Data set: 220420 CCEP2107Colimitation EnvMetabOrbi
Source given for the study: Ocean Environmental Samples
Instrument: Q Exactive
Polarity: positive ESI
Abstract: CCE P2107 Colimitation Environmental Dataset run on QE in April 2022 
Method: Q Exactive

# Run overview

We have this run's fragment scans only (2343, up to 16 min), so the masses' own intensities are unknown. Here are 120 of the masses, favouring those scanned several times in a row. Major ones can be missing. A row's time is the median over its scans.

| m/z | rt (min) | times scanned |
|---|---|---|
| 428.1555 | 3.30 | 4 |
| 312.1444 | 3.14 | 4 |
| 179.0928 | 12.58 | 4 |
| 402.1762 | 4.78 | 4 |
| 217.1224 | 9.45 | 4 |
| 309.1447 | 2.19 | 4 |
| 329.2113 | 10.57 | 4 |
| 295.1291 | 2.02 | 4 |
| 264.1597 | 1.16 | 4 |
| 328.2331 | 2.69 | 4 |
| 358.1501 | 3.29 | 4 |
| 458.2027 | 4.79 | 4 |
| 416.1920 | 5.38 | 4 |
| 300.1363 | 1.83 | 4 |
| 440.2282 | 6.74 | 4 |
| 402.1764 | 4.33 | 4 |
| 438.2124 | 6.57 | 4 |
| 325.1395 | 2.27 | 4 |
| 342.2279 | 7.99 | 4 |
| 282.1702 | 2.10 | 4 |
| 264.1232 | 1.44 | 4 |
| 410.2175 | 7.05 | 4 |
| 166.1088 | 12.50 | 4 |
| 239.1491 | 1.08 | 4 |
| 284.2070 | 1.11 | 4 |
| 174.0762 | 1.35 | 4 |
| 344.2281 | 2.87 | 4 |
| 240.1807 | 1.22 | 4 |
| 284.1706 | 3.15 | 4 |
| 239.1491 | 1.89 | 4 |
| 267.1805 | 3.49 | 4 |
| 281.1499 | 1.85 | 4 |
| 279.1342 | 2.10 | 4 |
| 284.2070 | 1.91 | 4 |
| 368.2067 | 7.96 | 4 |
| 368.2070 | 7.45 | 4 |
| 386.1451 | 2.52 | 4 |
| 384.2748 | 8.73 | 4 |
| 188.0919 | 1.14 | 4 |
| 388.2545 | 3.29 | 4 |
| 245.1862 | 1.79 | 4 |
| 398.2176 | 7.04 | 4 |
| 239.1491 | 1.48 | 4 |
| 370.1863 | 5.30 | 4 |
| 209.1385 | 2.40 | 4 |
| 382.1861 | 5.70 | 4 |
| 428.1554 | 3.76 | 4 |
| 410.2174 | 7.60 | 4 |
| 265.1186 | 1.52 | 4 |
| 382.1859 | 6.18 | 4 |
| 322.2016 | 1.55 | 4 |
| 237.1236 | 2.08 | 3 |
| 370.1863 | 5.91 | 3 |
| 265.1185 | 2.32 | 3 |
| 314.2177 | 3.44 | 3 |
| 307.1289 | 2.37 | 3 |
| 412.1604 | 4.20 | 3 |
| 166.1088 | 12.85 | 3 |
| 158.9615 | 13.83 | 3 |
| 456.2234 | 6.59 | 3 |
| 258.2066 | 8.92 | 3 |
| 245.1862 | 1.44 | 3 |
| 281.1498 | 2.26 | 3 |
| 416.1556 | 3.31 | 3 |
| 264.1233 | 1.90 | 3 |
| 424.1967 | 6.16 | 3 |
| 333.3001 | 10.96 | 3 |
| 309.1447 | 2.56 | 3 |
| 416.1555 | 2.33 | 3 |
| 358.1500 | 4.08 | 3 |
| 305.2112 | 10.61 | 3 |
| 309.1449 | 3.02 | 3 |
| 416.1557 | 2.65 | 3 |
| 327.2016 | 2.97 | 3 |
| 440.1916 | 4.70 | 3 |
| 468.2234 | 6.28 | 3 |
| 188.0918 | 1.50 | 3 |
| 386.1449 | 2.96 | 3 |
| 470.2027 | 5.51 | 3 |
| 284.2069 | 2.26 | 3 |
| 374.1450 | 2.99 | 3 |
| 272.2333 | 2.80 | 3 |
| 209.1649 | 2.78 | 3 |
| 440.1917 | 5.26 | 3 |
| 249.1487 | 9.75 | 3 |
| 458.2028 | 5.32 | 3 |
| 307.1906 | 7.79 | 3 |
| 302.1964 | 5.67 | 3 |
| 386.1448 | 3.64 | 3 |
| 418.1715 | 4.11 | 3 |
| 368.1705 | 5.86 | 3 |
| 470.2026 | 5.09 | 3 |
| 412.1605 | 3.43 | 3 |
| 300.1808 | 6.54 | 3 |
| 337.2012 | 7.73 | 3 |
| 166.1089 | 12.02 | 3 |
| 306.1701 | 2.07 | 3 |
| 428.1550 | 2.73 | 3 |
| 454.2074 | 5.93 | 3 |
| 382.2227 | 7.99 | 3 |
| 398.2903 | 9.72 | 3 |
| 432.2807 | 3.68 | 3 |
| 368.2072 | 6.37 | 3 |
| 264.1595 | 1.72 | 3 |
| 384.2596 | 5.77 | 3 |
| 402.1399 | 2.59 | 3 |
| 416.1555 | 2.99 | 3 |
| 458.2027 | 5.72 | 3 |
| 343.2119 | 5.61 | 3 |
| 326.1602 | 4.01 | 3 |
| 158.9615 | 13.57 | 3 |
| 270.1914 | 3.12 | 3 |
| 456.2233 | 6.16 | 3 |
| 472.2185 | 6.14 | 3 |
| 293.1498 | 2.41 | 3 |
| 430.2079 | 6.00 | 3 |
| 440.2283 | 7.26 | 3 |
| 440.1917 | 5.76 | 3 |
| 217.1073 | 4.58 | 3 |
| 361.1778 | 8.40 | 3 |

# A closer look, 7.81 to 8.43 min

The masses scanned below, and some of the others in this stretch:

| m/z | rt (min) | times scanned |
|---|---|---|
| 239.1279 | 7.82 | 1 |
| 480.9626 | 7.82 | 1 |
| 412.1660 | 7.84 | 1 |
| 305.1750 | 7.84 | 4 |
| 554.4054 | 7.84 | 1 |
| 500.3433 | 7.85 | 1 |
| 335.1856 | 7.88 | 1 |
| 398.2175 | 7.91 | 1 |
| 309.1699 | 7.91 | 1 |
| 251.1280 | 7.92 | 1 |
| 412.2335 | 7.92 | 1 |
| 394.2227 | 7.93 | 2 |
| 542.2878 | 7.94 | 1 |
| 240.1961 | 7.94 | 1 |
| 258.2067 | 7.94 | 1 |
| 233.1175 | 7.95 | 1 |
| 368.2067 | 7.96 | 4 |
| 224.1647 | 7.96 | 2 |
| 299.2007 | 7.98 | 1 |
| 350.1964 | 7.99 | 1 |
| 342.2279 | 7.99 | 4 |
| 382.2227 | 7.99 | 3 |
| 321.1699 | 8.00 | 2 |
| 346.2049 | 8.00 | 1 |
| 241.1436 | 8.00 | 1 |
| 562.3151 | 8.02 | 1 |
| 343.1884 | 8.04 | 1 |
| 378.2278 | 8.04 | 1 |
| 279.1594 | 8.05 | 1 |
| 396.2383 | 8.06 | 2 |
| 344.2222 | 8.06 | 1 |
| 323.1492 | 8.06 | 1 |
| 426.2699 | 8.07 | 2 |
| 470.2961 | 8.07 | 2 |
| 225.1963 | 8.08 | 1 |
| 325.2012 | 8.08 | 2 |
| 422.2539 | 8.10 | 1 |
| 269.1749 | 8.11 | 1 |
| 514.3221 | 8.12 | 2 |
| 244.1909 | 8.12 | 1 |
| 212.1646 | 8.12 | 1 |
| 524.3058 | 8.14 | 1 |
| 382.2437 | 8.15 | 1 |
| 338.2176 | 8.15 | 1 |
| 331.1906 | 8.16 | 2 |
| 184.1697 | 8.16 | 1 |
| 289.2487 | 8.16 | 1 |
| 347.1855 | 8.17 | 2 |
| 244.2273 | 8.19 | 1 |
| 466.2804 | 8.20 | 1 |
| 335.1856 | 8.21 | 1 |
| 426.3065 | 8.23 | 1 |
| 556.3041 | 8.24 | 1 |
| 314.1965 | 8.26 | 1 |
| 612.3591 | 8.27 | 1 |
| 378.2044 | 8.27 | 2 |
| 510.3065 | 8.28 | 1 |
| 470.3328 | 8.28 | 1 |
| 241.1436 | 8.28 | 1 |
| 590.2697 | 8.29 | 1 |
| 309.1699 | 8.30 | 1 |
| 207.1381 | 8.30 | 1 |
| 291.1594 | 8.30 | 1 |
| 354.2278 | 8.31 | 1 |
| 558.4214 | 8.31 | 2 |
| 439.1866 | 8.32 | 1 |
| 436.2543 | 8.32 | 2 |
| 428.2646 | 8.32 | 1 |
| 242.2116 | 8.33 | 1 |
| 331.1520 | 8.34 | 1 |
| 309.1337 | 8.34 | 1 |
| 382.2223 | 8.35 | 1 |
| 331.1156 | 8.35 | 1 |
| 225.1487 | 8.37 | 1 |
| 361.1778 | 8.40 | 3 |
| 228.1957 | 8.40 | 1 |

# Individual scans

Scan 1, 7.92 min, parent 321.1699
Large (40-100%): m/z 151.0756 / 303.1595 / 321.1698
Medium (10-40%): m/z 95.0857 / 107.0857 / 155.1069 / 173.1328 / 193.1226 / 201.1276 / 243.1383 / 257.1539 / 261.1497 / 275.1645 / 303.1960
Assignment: Ion C18H25O5+, likely [M+H]+ of C18H24O5; structure open.
Peaks: 95.0857 C7H11+; 107.0857 C8H11+; 151.0756 C9H11O2+; 155.1069 C9H15O2+; 173.1328 C13H17+; 193.1226 C12H17O2+; 201.1276 C14H17O+; 243.1383 C16H19O2+ loss of C2H6O3; 257.1539 C17H21O2+ loss of CH2O2 + H2O; 261.1497 C16H21O3+ loss of C2H4O2; 275.1645 C17H23O3+ loss of CH2O2; 303.1595 C18H23O4+ loss of H2O; 321.1698 precursor

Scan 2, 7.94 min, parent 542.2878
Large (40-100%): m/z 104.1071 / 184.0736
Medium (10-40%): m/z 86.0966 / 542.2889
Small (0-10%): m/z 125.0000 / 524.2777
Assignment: Ranked ion formulas (unconfirmed): C27H45NO8P+ 0.85. If C27H45NO8P+: fragments: 524.2777 C27H43NO7P+, 184.0736 C5H15NO4P+, 125.0000 C2H6O4P+, 104.1071 C5H14NO+, 86.0966 C5H12N+. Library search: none.

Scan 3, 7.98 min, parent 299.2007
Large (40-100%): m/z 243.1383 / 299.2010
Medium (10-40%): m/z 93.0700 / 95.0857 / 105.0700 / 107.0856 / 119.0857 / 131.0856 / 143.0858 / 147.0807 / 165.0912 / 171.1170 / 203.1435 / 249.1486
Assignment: Ion formula C20H27O2+; adduct and structure open.
Peaks: 93.0700 C7H9+; 95.0857 C7H11+; 105.0700 C8H9+; 107.0856 C8H11+; 119.0857 C9H11+; 131.0856 C10H11+; 143.0858 C11H11+; 147.0807 C10H11O+; 165.0912 C10H13O2+; 171.1170 C13H15+; 203.1435 C14H19O+ loss of C6H8O; 243.1383 C16H19O2+ loss of C4H8; 299.2010 precursor

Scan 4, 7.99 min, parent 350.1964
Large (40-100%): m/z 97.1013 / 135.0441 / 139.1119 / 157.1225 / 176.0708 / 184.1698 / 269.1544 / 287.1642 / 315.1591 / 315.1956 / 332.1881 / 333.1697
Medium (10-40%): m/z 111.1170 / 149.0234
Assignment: Ion formula C19H28NO5+; adduct and structure open.
Peaks: 97.1013 C7H13+; 111.1170 C8H15+; 135.0441 C8H7O2+; 139.1119 C9H15O+; 149.0234 C8H5O3+; 157.1225 C9H17O2+; 176.0708 C10H10NO2+; 184.1698 C11H22NO+; 269.1544 C18H21O2+; 287.1642 C18H23O3+ loss of CH5NO2; 315.1591 C19H23O4+ loss of H2O + NH3; 333.1697 C19H25O5+ loss of NH3

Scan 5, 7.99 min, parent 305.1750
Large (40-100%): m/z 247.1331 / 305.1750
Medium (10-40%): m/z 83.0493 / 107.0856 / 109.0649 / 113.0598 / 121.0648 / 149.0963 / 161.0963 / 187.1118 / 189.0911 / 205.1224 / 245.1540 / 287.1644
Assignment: Ion formula C18H25O4+; adduct and structure open.
Peaks: 83.0493 C5H7O+; 107.0856 C8H11+; 109.0649 C7H9O+; 113.0598 C6H9O2+; 121.0648 C8H9O+; 149.0963 C10H13O+; 161.0963 C11H13O+; 187.1118 C13H15O+; 189.0911 C12H13O2+; 205.1224 C13H17O2+; 245.1540 C16H21O2+ loss of C2H4O2; 247.1331 C15H19O3+ loss of C3H6O; 287.1644 C18H23O3+ loss of H2O; 305.1750 precursor

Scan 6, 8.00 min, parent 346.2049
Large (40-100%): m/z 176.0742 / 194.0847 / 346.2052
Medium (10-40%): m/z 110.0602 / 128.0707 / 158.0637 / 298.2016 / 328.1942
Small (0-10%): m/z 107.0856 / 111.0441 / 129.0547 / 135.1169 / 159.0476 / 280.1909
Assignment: Ion formula probably C17H32NO4S+.
Peaks: 110.0602 C6H8NO+; 128.0707 C6H10NO2+; 135.1169 C10H15+; 158.0637 C7H12NOS+; 159.0476 C7H11O2S+; 176.0742 C7H14NO2S+; 194.0847 C7H16NO3S+; 298.2016 C16H28NO4+ loss of CH4S; 328.1942 C17H30NO3S+ loss of H2O; 346.2052 precursor

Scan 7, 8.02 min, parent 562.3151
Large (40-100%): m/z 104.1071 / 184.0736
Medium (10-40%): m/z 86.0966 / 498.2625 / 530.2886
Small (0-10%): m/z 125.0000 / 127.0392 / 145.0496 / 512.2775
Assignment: Precursor loses CH4O to 530.2886. By mass alone: 127.0392 C6H7O3+, 104.1071 C5H14NO+, 86.0966 C5H12N+. Often a marker: 104.1071 (choline); isomers are possible. Ranked ion formulas (unconfirmed): C27H49NO9P+ 0.46. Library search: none.

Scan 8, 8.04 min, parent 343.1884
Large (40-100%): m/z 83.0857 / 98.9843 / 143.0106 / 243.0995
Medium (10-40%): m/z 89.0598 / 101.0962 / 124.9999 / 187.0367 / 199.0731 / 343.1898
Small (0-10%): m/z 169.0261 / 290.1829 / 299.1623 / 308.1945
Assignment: Tentatively bis(2-butoxyethyl) 2-hydroxyethyl phosphate, CCCCOCCOP(=O)(OCCO)OCCOCCCC (C14H31O7P, [M+H]+).
Ranked candidates for C14H31O7P [M+H]+: bis(2-butoxyethyl) 2-hydroxyethyl phosphate, CCCCOCCOP(=O)(OCCO)OCCOCCCC, p=63%; CCCCOCCOCCOP(=O)(O)OCCOCCCC (in silico), p=5%; none of these, p=32%
Peaks: 83.0857 C6H11+; 89.0598 C4H9O2+; 98.9843 H4O4P+; 101.0962 C6H13O+; 124.9999 C2H6O4P+; 143.0106 C2H8O5P+; 169.0261 C4H10O5P+; 187.0367 C4H12O6P+; 199.0731 C6H16O5P+; 243.0995 C8H20O6P+; 343.1898 precursor

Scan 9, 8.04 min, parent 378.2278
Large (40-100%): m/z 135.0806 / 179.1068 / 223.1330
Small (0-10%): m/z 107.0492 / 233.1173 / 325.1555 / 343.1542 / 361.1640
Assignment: [M+NH4]+ of C21H28O5, probably CC(C)(c1ccc(OCCO)cc1)c1ccc(OCCOCCO)cc1.
Ranked candidates for C21H28O5 [M+NH4]+: CC(C)(c1ccc(OCCO)cc1)c1ccc(OCCOCCO)cc1, p=79%; none of these, p=21%
Peaks: 135.0806 C9H11O+; 179.1068 C11H15O2+ (*C(C)(C)c1ccc(OCCO)cc1); 223.1330 C13H19O3+ (*C(C)(C)c1ccc(OCCOCCO)cc1)

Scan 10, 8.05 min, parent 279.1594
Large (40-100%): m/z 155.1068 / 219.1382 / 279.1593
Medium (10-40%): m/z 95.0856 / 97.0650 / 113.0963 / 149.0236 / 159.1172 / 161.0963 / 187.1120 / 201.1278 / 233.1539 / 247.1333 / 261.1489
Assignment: Ion formula C16H23O4+; adduct and structure open.
Peaks: 95.0856 C7H11+; 97.0650 C6H9O+; 113.0963 C7H13O+; 149.0236 C8H5O3+; 155.1068 C9H15O2+; 159.1172 C12H15+; 161.0963 C11H13O+; 187.1120 C13H15O+ loss of C3H8O3; 201.1278 C14H17O+ loss of C2H6O3; 219.1382 C14H19O2+ loss of C2H4O2; 233.1539 C15H21O2+ loss of CH2O2; 247.1333 C15H19O3+ loss of CH4O; 261.1489 C16H21O3+ loss of H2O; 279.1593 precursor

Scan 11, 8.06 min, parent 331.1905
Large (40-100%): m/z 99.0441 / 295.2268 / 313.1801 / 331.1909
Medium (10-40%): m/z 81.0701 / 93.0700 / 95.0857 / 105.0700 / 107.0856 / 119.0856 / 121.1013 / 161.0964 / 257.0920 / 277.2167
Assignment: Ion formula C20H27O4+; adduct and structure open.
Peaks: 81.0701 C6H9+; 93.0700 C7H9+; 95.0857 C7H11+; 99.0441 C5H7O2+; 105.0700 C8H9+; 107.0856 C8H11+; 119.0856 C9H11+; 121.1013 C9H13+; 161.0964 C11H13O+; 313.1801 C20H25O3+ loss of H2O; 331.1909 precursor

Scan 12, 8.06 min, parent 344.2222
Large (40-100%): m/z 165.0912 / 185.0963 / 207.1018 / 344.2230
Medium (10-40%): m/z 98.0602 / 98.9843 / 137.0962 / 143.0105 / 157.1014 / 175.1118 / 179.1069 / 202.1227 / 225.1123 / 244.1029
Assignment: Ion C21H30NO3+, likely [M+H]+ of C21H29NO3; structure open.
Peaks: 98.0602 C5H8NO+; 137.0962 C9H13O+; 157.1014 C12H13+; 165.0912 C10H13O2+; 175.1118 C12H15O+; 179.1069 C11H15O2+; 185.0963 C13H13O+; 202.1227 C13H16NO+; 207.1018 C12H15O3+; 344.2230 precursor

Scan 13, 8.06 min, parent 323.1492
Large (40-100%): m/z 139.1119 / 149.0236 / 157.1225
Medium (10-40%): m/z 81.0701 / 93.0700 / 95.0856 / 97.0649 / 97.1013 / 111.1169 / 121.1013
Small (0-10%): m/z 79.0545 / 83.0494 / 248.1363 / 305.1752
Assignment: Ion C17H23O6+, likely [M+H]+ of C17H22O6; structure open.
Peaks: 79.0545 C6H7+; 81.0701 C6H9+; 83.0494 C5H7O+; 93.0700 C7H9+; 95.0856 C7H11+; 97.0649 C6H9O+; 97.1013 C7H13+; 111.1169 C8H15+; 121.1013 C9H13+; 139.1119 C9H15O+; 149.0236 C8H5O3+; 157.1225 C9H17O2+

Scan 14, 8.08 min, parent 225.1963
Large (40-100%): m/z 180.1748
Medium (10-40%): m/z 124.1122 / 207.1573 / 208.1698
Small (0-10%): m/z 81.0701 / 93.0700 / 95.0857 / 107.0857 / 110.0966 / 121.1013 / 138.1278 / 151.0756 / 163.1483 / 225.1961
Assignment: Ion formula C13H25N2O+; adduct and structure open.
Peaks: 81.0701 C6H9+; 93.0700 C7H9+; 95.0857 C7H11+; 107.0857 C8H11+; 110.0966 C7H12N+; 121.1013 C9H13+; 124.1122 C8H14N+; 138.1278 C9H16N+ loss of C4H9NO; 163.1483 C12H19+ loss of CH6N2O; 180.1748 C12H22N+ loss of CH3NO; 208.1698 C13H22NO+ loss of NH3; 225.1961 precursor

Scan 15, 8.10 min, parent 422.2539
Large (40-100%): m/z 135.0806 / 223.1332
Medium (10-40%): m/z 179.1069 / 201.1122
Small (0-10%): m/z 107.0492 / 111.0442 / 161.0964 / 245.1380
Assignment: Ion formula C23H36NO6+; adduct and structure open.
Peaks: 107.0492 C7H7O+; 111.0442 C6H7O2+; 135.0806 C9H11O+; 179.1069 C11H15O2+; 201.1122 C10H17O4+; 223.1332 C13H19O3+; 245.1380 C12H21O5+

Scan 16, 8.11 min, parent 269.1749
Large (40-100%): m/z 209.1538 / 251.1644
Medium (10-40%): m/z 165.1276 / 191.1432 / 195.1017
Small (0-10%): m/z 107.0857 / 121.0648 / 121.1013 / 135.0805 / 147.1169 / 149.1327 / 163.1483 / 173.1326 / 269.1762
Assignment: Ion C15H25O4+, likely [M+H]+ of C15H24O4; structure open.
Peaks: 107.0857 C8H11+; 121.0648 C8H9O+; 135.0805 C9H11O+; 149.1327 C11H17+; 163.1483 C12H19+; 165.1276 C11H17O+; 173.1326 C13H17+; 191.1432 C13H19O+ loss of C2H6O3; 195.1017 C11H15O3+ loss of C4H10O; 209.1538 C13H21O2+ loss of C2H4O2; 251.1644 C15H23O3+ loss of H2O; 269.1762 precursor

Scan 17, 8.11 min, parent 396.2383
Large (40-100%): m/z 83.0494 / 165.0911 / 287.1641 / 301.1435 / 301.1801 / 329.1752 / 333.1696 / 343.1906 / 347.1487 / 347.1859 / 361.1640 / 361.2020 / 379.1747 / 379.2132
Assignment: Ion C21H34NO6+, likely [M+NH4]+ of C21H30O6; structure open.
Peaks: 83.0494 C5H7O+; 165.0911 C10H13O2+; 287.1641 C18H23O3+; 301.1435 C18H21O4+; 301.1801 C19H25O3+; 329.1752 C20H25O4+; 333.1696 C19H25O5+; 343.1906 C21H27O4+ loss of 2 H2O + NH3; 347.1859 C20H27O5+; 361.2020 C21H29O5+ loss of H2O + NH3

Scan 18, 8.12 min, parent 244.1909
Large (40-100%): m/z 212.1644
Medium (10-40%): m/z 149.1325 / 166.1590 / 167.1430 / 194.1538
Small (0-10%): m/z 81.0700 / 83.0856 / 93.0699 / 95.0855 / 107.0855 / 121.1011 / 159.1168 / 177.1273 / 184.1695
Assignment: Ion formula C13H26NO3+; adduct and structure open.
Peaks: 81.0700 C6H9+; 83.0856 C6H11+; 93.0699 C7H9+; 95.0855 C7H11+; 107.0855 C8H11+; 121.1011 C9H13+; 149.1325 C11H17+; 159.1168 C12H15+; 166.1590 C11H20N+ loss of C2H6O3; 167.1430 C11H19O+ loss of C2H7NO2; 177.1273 C12H17O+; 184.1695 C11H22NO+ loss of C2H4O2; 194.1538 C12H20NO+; 212.1644 C12H22NO2+ loss of CH4O

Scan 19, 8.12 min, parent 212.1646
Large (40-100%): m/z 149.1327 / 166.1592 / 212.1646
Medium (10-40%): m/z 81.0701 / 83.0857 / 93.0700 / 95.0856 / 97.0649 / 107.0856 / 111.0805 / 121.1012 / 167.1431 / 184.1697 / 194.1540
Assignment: Ion formula C12H22NO2+; adduct and structure open.
Peaks: 81.0701 C6H9+; 83.0857 C6H11+; 93.0700 C7H9+; 95.0856 C7H11+; 97.0649 C6H9O+; 107.0856 C8H11+; 111.0805 C7H11O+; 121.1012 C9H13+ loss of C3H9NO2; 149.1327 C11H17+ loss of CH5NO2; 166.1592 C11H20N+ loss of CH2O2; 167.1431 C11H19O+ loss of CH3NO; 184.1697 C11H22NO+ loss of CO; 194.1540 C12H20NO+ loss of H2O; 212.1646 precursor

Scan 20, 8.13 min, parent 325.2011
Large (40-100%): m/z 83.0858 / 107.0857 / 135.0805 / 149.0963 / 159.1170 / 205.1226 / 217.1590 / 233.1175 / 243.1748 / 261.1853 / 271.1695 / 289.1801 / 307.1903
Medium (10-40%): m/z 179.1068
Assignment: Ion formula C18H29O5+; adduct and structure open.
Peaks: 83.0858 C6H11+; 107.0857 C8H11+; 135.0805 C9H11O+; 149.0963 C10H13O+; 159.1170 C12H15+; 179.1068 C11H15O2+; 205.1226 C13H17O2+; 217.1590 C15H21O+; 243.1748 C17H23O+; 261.1853 C17H25O2+ loss of CH2O2 + H2O; 271.1695 C18H23O2+ loss of 3 H2O; 289.1801 C18H25O3+ loss of 2 H2O; 307.1903 C18H27O4+ loss of H2O

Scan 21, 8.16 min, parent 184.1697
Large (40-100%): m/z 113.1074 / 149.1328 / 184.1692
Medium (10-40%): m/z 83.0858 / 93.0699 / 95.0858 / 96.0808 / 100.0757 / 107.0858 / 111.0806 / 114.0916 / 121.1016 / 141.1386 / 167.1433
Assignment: Ion formula C11H22NO+; adduct and structure open.
Ranked candidates for C11H23NO2 [M+H-H2O]+: 3-hydroxyundecanamide, CCCCCCCCC(O)CC(N)=O, p=5%; none of these, p=95%
Peaks: 83.0858 C6H11+; 93.0699 C7H9+; 95.0858 C7H11+ loss of C4H11NO; 96.0808 C6H10N+ loss of C5H12O; 100.0757 C5H10NO+ loss of C6H12; 107.0858 C8H11+; 111.0806 C7H11O+ loss of C4H11N; 114.0916 C6H12NO+ loss of C5H10; 121.1016 C9H13+; 149.1328 C11H17+ loss of H2O + NH3; 167.1433 C11H19O+ loss of NH3; 184.1692 precursor

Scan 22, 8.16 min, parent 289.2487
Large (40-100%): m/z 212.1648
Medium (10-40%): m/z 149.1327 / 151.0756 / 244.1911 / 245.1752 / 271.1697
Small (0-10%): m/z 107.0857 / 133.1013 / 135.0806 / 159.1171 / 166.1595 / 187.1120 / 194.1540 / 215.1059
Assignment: Ion formula probably C15H33N2O3+.
Peaks: 107.0857 C8H11+; 133.1013 C10H13+; 135.0806 C9H11O+; 149.1327 C11H17+; 151.0756 C9H11O2+; 194.1540 C12H20NO+; 212.1648 C12H22NO2+; 244.1911 C13H26NO3+ loss of C2H7N

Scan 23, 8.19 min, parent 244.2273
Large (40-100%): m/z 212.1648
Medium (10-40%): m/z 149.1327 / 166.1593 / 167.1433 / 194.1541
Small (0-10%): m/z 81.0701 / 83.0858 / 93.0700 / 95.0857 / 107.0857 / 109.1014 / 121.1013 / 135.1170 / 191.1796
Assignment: Ion formula C14H30NO2+; adduct and structure open. Some main peaks are unassigned, so the spectrum may be mixed.

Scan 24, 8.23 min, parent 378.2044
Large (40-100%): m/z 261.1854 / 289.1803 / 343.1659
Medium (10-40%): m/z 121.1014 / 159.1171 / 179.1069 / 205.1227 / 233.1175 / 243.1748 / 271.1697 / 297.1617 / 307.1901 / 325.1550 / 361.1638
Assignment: Ion formula probably C18H33ClNO5+.
Peaks: 121.1014 C9H13+; 159.1171 C12H15+; 179.1069 C11H15O2+; 205.1227 C13H17O2+; 243.1748 C17H23O+; 261.1854 C17H25O2+; 297.1617 C17H26ClO2+

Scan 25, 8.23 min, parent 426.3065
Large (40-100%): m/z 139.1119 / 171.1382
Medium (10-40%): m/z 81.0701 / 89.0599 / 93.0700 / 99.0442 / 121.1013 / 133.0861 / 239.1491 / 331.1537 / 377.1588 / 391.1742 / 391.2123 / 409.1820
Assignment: Ion C20H44NO8+, likely [M+NH4]+ of C20H40O8; structure open.
Peaks: 81.0701 C6H9+; 89.0599 C4H9O2+; 93.0700 C7H9+; 99.0442 C5H7O2+; 121.1013 C9H13+; 133.0861 C6H13O3+; 139.1119 C9H15O+; 171.1382 C10H19O2+; 239.1491 C10H23O6+

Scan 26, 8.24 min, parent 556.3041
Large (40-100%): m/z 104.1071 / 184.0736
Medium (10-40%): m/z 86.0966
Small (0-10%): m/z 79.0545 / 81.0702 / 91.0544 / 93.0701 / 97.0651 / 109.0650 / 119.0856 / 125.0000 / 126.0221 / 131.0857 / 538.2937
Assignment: Ion C28H47NO8P+, likely [M+H]+ of C28H46NO8P; structure open.
Peaks: 81.0702 C6H9+; 86.0966 C5H12N+; 91.0544 C7H7+; 93.0701 C7H9+; 104.1071 C5H14NO+; 125.0000 C2H6O4P+; 131.0857 C10H11+; 184.0736 C5H15NO4P+; 538.2937 C28H45NO7P+ loss of H2O

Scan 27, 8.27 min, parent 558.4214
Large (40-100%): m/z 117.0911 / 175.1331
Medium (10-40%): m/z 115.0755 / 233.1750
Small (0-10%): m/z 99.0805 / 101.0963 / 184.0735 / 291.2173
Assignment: Tentatively PPG (9), CC(O)COC(C)COC(C)COC(C)COC(C)COC(C)COC(C)COC(C)COC(C)CO (C27H56O10, [M+NH4]+).
Ranked candidates for C27H56O10 [M+NH4]+: PPG (9), CC(O)COC(C)COC(C)COC(C)COC(C)COC(C)COC(C)COC(C)COC(C)CO, p=66%; none of these, p=34%
Peaks: 99.0805 C6H11O+; 115.0755 C6H11O2+; 117.0911 C6H13O2+; 175.1331 C9H19O3+; 233.1750 C12H25O4+

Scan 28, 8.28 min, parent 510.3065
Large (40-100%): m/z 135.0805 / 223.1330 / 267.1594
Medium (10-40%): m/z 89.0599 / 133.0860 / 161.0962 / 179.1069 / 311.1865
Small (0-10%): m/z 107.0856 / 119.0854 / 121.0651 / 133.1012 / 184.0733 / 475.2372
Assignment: Ion C27H44NO8+, likely [M+NH4]+ of C27H40O8; structure open.
Ranked candidates for C27H40O8 [M+NH4]+: CC(C)(c1ccc(OCCOCCOCCO)cc1)c1ccc(OCCOCCOCCO)cc1, p=25%; CC(C)(c1ccc(OCCOCCO)cc1)c1ccc(OCCOCCOCCOCCO)cc1 (in silico), p=8%; CCC(c1ccc(OCCOCCOCCO)cc1)c1ccc(OCCOCCOCCO)cc1, p=4%; none of these, p=63%
Peaks: 107.0856 C8H11+; 119.0854 C9H11+; 121.0651 C8H9O+; 133.1012 C10H13+; 135.0805 C9H11O+; 161.0962 C11H13O+; 179.1069 C11H15O2+; 223.1330 C13H19O3+; 267.1594 C15H23O4+; 311.1865 C17H27O5+

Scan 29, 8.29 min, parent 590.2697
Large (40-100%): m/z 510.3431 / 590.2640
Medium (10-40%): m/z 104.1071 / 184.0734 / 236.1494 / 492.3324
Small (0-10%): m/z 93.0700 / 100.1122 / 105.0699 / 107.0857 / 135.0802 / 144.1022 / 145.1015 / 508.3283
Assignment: By mass alone: 145.1015 C11H13+, 144.1022 C7H14NO2+, 135.0802 C9H11O+, 107.0857 C8H11+, 105.0699 C8H9+, 104.1071 C5H14NO+, 100.1122 C6H14N+, 93.0700 C7H9+. Often a marker: 104.1071 (choline); isomers are possible. Formula: undetermined. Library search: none.

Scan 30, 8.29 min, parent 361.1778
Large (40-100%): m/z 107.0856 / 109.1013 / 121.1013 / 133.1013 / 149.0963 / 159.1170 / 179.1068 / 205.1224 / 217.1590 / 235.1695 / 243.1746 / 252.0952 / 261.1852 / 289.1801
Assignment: Ion formula probably C18H30ClO5+. Another ion of the same compound would help confirm this.
Peaks: 107.0856 C8H11+; 109.1013 C8H13+; 121.1013 C9H13+; 133.1013 C10H13+; 149.0963 C10H13O+; 159.1170 C12H15+; 179.1068 C11H15O2+; 217.1590 C15H21O+; 235.1695 C15H23O2+; 243.1746 C17H23O+; 261.1852 C17H25O2+; 289.1801 C18H25O3+

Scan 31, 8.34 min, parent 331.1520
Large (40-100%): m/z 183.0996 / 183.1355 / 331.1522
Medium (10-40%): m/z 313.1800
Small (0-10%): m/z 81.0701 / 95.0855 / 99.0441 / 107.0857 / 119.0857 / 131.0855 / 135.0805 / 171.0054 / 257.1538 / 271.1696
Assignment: [M+Na]+ of C17H24O5; a weak lead is Mono-hydroxy-isononyl phthalate, CC(O)CCC(C)CCCOC(=O)c1ccccc1C(=O)O or something close to it.
Peaks: 81.0701 C6H9+; 95.0855 C7H11+; 99.0441 C5H7O2+; 107.0857 C8H11+; 119.0857 C9H11+; 131.0855 C10H11+; 135.0805 C9H11O+; 183.0996 C8H16NaO3+; 183.1355 C9H20NaO2+; 257.1538 C17H21O2+; 331.1522 precursor

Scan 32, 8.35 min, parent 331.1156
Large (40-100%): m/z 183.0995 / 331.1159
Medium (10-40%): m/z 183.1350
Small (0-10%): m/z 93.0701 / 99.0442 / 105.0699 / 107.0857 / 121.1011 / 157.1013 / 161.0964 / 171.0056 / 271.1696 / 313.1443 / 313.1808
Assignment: Ion C16H20NaO6+, likely [M+Na]+ of C16H20O6; structure open.
Peaks: 93.0701 C7H9+; 99.0442 C5H7O2+; 105.0699 C8H9+; 107.0857 C8H11+; 157.1013 C12H13+; 183.0995 C8H16NaO3+; 331.1159 precursor

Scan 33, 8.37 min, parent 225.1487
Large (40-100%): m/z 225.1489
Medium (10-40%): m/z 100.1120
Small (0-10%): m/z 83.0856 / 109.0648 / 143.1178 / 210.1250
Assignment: Ion formula C13H21O3+; adduct and structure open. A better scan would help confirm this.

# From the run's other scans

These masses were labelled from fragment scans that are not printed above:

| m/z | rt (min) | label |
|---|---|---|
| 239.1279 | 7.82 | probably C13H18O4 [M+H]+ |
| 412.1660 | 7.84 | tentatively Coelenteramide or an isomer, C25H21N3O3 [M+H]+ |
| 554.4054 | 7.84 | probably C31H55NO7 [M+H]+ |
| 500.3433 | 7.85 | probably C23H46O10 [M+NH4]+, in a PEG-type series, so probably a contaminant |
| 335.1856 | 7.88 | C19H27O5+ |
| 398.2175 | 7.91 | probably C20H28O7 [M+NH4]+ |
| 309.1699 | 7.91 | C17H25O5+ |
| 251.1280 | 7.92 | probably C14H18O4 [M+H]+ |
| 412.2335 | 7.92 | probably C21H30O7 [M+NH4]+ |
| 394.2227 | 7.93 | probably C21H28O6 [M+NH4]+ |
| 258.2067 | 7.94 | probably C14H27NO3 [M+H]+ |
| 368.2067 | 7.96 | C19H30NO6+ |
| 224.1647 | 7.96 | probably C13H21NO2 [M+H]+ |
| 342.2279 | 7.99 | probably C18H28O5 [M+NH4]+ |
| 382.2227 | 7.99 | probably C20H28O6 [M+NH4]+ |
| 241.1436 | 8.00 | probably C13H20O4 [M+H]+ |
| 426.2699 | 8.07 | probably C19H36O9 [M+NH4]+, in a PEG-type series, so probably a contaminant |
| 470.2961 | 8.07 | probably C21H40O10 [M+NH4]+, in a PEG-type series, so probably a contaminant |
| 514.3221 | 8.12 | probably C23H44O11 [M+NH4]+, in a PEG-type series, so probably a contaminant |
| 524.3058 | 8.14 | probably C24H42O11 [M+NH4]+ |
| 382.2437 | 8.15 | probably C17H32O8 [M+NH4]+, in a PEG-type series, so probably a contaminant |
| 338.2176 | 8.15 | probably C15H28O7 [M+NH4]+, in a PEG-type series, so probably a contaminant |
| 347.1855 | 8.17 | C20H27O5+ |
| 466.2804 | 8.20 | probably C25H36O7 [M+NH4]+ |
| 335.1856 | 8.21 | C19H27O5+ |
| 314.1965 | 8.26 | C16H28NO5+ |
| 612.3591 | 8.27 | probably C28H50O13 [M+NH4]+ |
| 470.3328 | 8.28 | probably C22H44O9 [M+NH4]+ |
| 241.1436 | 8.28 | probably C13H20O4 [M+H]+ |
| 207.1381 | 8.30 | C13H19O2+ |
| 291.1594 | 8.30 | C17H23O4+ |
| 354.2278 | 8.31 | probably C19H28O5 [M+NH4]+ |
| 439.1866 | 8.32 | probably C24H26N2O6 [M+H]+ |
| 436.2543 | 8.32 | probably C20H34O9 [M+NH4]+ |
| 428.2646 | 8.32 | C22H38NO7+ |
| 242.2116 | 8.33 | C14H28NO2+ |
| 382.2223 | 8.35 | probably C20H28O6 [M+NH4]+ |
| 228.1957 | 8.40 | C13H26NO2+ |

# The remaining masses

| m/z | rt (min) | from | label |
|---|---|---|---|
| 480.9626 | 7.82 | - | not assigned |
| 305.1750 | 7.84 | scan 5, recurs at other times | C18H25O4+ (perhaps background, or a peak's tail) |
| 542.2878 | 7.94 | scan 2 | not assigned |
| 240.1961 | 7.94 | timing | probably [M+H-H2O]+ of the molecule that gives 258.2067 (C14H27NO3) |
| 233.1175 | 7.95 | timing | probably [M+H-H2O]+ of the molecule that gives 251.1280 (C14H18O4) |
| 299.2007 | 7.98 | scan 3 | C20H27O2+ |
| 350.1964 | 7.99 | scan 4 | C19H28NO5+ |
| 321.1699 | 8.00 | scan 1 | probably C18H24O5 [M+H]+ |
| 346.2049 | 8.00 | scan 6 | tentatively C17H32NO4S+ |
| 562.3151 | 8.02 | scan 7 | not assigned |
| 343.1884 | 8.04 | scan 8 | tentatively bis(2-butoxyethyl) 2-hydroxyethyl phosphate, C14H31O7P [M+H]+, usually a lab contaminant |
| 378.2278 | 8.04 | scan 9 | likely CC(C)(c1ccc(OCCO)cc1)c1ccc(OCCOCCO)cc1, C21H28O5 [M+NH4]+, usually a lab contaminant |
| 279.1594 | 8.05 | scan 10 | C16H23O4+ |
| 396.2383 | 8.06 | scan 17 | probably C21H30O6 [M+NH4]+ |
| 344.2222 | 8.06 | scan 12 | probably C21H29NO3 [M+H]+ |
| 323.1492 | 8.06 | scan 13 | probably C17H22O6 [M+H]+ |
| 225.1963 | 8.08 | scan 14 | C13H25N2O+ |
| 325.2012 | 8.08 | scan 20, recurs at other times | C18H29O5+ (perhaps background, or a peak's tail) |
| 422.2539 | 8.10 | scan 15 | C23H36NO6+ |
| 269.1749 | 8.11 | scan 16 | probably C15H24O4 [M+H]+ |
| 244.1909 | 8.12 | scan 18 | C13H26NO3+ |
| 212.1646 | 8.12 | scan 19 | C12H22NO2+ |
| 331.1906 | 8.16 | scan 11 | C20H27O4+ |
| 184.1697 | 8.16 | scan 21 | C11H22NO+ |
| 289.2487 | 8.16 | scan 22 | tentatively C15H33N2O3+ |
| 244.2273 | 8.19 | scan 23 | probably C14H30NO2+ (the spectrum may be mixed) |
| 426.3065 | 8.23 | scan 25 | probably C20H40O8 [M+NH4]+ |
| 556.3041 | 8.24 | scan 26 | probably C28H46NO8P [M+H]+ |
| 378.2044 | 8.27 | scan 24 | tentatively C18H33ClNO5+ |
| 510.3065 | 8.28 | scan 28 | probably C27H40O8 [M+NH4]+ |
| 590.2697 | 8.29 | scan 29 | not assigned |
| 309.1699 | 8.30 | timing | probably [M+H]+ of the molecule that gives 331.1520 (tentatively Mono-hydroxy-isononyl phthalate or an isomer), usually a lab contaminant |
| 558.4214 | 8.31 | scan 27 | tentatively PPG (9), C27H56O10 [M+NH4]+, usually a lab contaminant |
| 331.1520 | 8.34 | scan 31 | tentatively Mono-hydroxy-isononyl phthalate or an isomer, C17H24O5 [M+Na]+, usually a lab contaminant |
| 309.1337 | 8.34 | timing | probably [M+H]+ of the molecule that gives 331.1156 (C16H20O6) |
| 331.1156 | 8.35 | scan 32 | probably C16H20O6 [M+Na]+ |
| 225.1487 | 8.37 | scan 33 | probably C13H21O3+ |
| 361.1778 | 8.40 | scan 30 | tentatively C18H30ClO5+ |

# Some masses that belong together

- At 7.92 min, 2 masses probably come from one molecule, C14H18O4: 251.1280 [M+H]+ and 233.1175 [M+H-H2O]+.
- At 7.94 min, 2 masses probably come from one molecule, C14H27NO3: 258.2067 [M+H]+ and 240.1961 [M+H-H2O]+.
- At 8.34 min, 2 masses probably come from one molecule, tentatively Mono-hydroxy-isononyl phthalate or an isomer (C17H24O5), usually a lab contaminant: 331.1520 [M+Na]+ and 309.1699 [M+H]+.
- At 8.35 min, 2 masses probably come from one molecule, C16H20O6: 331.1156 [M+Na]+ and 309.1337 [M+H]+.